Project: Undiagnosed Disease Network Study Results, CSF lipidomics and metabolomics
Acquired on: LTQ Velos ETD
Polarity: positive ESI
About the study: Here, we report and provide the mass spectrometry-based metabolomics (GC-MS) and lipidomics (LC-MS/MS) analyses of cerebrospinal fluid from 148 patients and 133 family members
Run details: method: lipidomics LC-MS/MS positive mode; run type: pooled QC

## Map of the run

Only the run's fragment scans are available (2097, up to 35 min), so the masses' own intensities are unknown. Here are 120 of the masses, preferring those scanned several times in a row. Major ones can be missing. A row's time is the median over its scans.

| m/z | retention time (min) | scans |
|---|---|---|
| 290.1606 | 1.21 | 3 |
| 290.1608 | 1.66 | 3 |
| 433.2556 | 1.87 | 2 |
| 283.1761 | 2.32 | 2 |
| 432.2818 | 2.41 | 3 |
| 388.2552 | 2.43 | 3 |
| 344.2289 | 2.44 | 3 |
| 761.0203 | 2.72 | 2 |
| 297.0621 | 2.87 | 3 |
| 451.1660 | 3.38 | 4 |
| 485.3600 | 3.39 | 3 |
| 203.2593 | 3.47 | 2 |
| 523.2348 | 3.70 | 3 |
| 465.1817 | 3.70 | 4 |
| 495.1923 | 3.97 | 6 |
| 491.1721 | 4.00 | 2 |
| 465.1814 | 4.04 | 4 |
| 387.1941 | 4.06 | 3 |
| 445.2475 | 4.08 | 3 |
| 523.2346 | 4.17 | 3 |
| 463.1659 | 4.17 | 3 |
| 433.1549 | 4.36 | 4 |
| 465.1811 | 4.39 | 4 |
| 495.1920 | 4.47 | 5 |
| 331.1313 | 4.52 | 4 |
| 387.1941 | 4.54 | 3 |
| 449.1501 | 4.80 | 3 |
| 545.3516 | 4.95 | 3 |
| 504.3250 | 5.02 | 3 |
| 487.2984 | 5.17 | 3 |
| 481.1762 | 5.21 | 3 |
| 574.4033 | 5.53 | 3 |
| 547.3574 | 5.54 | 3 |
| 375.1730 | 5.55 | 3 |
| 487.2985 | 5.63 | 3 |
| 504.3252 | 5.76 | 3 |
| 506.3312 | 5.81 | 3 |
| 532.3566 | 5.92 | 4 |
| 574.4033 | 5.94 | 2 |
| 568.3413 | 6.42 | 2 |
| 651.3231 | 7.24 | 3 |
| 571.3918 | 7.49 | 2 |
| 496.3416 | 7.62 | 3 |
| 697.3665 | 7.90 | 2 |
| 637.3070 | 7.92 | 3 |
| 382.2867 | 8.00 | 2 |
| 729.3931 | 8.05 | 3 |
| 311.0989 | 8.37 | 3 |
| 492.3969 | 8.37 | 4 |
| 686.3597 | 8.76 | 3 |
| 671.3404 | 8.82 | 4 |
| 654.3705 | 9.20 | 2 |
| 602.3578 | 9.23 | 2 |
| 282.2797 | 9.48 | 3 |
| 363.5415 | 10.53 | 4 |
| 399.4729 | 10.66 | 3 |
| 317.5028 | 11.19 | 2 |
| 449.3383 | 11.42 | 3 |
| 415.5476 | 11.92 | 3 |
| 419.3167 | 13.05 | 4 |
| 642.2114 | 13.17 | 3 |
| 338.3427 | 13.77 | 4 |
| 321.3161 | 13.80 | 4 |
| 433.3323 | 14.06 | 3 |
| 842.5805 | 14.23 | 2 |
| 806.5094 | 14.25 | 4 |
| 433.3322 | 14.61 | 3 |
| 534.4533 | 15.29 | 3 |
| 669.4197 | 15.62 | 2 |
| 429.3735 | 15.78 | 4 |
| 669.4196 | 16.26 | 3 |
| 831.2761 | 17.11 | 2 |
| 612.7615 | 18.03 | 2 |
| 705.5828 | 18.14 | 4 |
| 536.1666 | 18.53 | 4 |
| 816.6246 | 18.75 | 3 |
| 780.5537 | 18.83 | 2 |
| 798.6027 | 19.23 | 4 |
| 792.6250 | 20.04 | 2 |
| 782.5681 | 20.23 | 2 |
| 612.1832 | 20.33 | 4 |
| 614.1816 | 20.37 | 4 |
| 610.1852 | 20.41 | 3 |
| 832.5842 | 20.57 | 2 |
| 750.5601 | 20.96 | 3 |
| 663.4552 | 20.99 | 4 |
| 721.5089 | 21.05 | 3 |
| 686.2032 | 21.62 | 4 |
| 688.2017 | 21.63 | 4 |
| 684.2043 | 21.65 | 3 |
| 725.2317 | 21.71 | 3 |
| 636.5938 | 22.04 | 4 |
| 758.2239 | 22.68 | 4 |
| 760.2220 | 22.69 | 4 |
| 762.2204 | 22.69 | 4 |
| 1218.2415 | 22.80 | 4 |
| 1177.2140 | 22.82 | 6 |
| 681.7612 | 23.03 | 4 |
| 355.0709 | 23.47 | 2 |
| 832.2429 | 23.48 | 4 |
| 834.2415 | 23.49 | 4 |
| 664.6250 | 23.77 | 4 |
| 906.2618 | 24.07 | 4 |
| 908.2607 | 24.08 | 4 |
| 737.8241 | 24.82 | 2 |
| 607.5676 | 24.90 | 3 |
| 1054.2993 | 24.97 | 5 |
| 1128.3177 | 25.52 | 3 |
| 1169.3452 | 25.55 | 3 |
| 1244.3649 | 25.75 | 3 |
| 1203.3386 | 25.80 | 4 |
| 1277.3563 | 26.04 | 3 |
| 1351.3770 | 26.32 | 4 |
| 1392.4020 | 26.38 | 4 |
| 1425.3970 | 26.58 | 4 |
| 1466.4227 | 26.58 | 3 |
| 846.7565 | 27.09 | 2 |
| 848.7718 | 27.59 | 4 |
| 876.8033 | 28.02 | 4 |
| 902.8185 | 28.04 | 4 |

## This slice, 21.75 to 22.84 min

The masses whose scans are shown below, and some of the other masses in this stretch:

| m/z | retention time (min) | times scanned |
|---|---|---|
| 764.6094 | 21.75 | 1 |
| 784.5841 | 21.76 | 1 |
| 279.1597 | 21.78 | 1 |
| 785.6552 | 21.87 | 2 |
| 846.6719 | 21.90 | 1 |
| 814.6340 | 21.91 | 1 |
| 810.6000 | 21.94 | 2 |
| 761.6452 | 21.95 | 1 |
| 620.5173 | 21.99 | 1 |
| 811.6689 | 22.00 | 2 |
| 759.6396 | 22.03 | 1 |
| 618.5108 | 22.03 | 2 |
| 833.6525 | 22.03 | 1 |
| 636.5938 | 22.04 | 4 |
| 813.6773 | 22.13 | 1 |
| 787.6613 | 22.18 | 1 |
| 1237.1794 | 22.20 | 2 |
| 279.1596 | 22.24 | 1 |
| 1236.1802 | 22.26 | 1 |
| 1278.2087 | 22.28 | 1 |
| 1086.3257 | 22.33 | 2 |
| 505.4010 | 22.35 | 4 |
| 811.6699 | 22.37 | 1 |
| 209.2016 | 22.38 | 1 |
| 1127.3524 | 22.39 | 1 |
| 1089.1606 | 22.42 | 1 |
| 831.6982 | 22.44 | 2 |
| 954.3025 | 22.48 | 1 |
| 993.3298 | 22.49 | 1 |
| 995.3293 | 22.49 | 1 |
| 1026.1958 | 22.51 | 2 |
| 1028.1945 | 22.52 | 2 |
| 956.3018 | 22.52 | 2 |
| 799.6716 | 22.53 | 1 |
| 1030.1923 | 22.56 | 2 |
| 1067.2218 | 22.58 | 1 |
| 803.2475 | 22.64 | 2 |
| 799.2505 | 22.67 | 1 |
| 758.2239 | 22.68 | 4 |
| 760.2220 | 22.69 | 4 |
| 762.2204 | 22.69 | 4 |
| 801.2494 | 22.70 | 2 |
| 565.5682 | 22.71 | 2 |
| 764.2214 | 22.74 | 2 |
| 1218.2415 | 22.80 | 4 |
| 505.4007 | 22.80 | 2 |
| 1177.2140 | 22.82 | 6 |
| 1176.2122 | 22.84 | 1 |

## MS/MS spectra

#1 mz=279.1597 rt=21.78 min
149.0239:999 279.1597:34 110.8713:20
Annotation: C16H23O4+; most likely C16H22O4 as [M+H]+. No structure assigned. Confidence 0.79. Likely class: Benzene and substituted derivatives. This scan alone may not settle the call.
Peaks: 279.1597: C16H23O4+ (precursor); 149.0239: C8H5O3+ (loss of C8H18O)

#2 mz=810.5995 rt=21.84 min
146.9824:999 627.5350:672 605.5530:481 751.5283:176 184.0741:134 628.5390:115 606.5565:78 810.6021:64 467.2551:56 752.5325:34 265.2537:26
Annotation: Composition C44H86NNaO8P+; not identified further. This scan alone may not settle the call. Confidence 0.92.
Peaks: 810.6021: C44H86NNaO8P+ (precursor); 751.5283: C41H77NaO8P+ (loss of C3H9N); 605.5530: C39H73O4+; 467.2551: C23H41NaO6P+; 146.9824: C2H5NaO4P+

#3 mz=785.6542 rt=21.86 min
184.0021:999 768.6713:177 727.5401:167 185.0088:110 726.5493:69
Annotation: Probably SM 40:2;O2, C45H89N2O6P, as [M+H]+. Confidence 0.84.
Peaks: 184.0021: C3H7NO6P+

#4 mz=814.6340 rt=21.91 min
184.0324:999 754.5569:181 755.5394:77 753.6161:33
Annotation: Best ion formula, uncertain: C46H89NO8P+. This scan alone may not settle the call. Confidence 0.79.

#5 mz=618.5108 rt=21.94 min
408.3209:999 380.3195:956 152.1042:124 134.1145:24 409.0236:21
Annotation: Best ion formula, uncertain: C38H68NO5+. This scan alone may not settle the call.

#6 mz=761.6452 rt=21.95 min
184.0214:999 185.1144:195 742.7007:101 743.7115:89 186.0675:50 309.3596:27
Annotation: Best ion formula, uncertain: C43H88N2O6P+. What was isolated is the M+2 isotope of that ion.

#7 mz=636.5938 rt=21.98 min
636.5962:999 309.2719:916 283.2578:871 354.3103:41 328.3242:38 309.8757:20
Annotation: Best ion formula, uncertain: C40H78NO4+. This scan alone may not settle the call. Much of the strong signal is not assigned to this ion.

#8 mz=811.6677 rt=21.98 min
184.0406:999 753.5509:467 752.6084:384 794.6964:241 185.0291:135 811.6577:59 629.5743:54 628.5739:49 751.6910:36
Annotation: C47H92N2O6P+; most likely C47H91N2O6P as [M+H]+. No structure assigned. Confidence 0.72. Likely class: Sphingolipids. This scan alone may not settle the call.
Peaks: 752.6084: C45H85O6P+•; 184.0406: C11H6NO2+

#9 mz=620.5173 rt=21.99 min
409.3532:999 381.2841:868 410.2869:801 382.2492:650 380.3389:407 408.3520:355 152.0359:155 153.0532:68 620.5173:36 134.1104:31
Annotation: Best ion formula, uncertain: C38H68NO5+. What was isolated is the M+2 isotope of that ion.

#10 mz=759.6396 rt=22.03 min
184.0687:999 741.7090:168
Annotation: Composition C43H88N2O6P+; not identified further. This scan alone may not settle the call.

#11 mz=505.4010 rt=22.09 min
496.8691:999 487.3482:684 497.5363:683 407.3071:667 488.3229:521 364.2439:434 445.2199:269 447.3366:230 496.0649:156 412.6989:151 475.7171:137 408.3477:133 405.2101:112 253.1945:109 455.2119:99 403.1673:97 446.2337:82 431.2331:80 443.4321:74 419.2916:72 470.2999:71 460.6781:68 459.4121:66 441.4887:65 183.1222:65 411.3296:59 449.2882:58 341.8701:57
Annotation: Best ion formula, uncertain: C30H53N2O4+. This scan alone may not settle the call.

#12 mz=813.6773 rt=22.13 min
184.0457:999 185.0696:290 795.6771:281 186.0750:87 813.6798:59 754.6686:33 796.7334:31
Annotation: Best ion formula, uncertain: C47H92N2O6P+. What was isolated is the M+2 isotope of that ion.

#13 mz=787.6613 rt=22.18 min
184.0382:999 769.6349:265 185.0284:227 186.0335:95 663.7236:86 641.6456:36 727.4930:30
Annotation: Tentatively the lipid SM 40:2;O2 (C45H89N2O6P, [M+H]+). What was isolated is the M+2 isotope of that ion. Confidence 0.62.

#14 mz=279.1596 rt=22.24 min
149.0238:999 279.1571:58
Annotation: C16H23O4+; most likely C16H22O4 as [M+H]+. No structure assigned. Confidence 0.77. Likely class: Benzene and substituted derivatives.
Chance of each structure for C16H22O4 [M+H]+: Dibutyl phthalate, CCCCOC(=O)c1ccccc1C(=O)OCCCC: 27%; Diisobutyl phthalate, CC(C)COC(=O)c1ccccc1C(=O)OCC(C)C: 6%; Octyl hydrogen phthalate, CCCCCCCCOC(=O)c1ccccc1C(=O)O: 5%; none of these: 62%
Peaks: 279.1571: C16H23O4+ (precursor); 149.0238: C8H5O3+ (loss of C8H18O)

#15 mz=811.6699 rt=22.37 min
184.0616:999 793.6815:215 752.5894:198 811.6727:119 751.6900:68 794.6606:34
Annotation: Best ion formula, uncertain: C47H92N2O6P+. This scan alone may not settle the call.

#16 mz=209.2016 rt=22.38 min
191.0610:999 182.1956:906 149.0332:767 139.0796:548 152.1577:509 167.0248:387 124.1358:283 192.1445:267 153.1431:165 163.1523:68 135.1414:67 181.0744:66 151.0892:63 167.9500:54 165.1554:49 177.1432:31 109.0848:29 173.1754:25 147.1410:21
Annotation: Composition C13H25N2+; not identified further. This scan alone may not settle the call.

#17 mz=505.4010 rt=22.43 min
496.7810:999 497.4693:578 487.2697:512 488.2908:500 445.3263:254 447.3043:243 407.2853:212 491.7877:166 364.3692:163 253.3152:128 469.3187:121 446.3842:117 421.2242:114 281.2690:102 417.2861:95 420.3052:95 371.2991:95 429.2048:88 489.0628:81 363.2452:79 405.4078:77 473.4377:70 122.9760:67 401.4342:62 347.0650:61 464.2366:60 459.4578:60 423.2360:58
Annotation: Best ion formula, uncertain: C30H53N2O4+. This scan alone may not settle the call.

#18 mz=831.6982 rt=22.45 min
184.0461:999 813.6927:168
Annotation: Best ion formula, uncertain: C47H96N2O7P+. This scan alone may not settle the call.

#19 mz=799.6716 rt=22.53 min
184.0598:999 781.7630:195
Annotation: Best ion formula, uncertain: C46H92N2O6P+. This scan alone may not settle the call.

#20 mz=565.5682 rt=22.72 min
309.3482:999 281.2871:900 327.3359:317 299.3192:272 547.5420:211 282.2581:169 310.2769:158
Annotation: Composition C36H73N2O2+; not identified further. This scan alone may not settle the call. Much of the strong signal is not assigned to this ion.

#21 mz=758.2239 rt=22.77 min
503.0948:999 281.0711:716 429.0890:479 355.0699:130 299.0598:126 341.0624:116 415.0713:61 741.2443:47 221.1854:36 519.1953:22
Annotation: Likely siloxane background ion. Confidence 0.95.

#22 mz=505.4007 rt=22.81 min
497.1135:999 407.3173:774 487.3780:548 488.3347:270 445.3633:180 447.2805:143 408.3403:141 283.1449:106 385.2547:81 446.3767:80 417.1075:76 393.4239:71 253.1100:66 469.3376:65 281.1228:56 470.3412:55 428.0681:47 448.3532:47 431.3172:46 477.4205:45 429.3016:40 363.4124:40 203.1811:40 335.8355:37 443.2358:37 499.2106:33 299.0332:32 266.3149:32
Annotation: Best ion formula, uncertain: C30H53N2O4+. This scan alone may not settle the call.

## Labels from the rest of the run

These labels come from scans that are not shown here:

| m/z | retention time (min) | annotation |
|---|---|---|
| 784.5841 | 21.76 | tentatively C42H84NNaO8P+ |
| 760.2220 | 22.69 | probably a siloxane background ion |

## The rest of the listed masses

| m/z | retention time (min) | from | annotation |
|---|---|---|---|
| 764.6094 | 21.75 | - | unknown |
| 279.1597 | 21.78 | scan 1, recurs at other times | probably C16H22O4 [M+H]+ (perhaps background, or a peak's tail) |
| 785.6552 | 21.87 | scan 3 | likely SM 40:2;O2, C45H89N2O6P [M+H]+ |
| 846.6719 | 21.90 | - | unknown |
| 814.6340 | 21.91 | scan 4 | tentatively C46H89NO8P+ |
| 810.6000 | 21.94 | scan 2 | probably C44H86NNaO8P+ |
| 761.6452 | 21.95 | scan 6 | perhaps an isotope peak of C43H88N2O6P+ |
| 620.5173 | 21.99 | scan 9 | perhaps an isotope peak of C38H68NO5+ |
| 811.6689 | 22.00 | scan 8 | probably C47H91N2O6P [M+H]+ |
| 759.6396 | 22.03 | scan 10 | probably C43H88N2O6P+ |
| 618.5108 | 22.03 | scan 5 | tentatively C38H68NO5+ |
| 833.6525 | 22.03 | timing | probably [M+Na]+ of the molecule that gives 811.6689 (C47H91N2O6P) |
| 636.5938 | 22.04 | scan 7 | tentatively C40H78NO4+ (the spectrum may be mixed) |
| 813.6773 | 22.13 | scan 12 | perhaps an isotope peak of C47H92N2O6P+ |
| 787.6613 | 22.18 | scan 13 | perhaps an isotope peak of C45H90N2O6P+ |
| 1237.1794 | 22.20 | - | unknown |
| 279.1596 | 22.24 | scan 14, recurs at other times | probably C16H22O4 [M+H]+ (perhaps background, or a peak's tail) |
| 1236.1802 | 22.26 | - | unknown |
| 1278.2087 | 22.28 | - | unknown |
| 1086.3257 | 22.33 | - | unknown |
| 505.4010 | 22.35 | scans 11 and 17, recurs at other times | tentatively C30H53N2O4+ (perhaps background, or a peak's tail) |
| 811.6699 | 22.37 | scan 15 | tentatively C47H92N2O6P+ |
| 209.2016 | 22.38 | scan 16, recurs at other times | probably C13H25N2+ (perhaps background, or a peak's tail) |
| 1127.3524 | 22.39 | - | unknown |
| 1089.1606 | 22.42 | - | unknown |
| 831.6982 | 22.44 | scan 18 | tentatively C47H96N2O7P+ |
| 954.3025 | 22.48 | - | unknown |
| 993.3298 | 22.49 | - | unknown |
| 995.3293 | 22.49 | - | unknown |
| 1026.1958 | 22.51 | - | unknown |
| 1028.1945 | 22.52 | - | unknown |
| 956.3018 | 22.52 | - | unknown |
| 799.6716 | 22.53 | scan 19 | tentatively C46H92N2O6P+ |
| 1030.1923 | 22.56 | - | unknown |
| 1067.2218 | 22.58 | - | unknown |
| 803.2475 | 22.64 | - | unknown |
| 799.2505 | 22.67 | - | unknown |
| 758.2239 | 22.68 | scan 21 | probably a siloxane background ion |
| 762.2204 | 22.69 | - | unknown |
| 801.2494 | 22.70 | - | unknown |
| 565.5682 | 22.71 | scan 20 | probably C36H73N2O2+ (the spectrum may be mixed) |
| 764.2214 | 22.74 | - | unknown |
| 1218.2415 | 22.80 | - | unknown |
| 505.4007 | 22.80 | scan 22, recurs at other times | tentatively C30H53N2O4+ (perhaps background, or a peak's tail) |
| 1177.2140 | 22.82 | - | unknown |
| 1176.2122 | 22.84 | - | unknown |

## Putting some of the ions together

- At 22.00 min, 2 masses probably come from one molecule, C47H91N2O6P: 811.6689 [M+H]+ and 833.6525 [M+Na]+.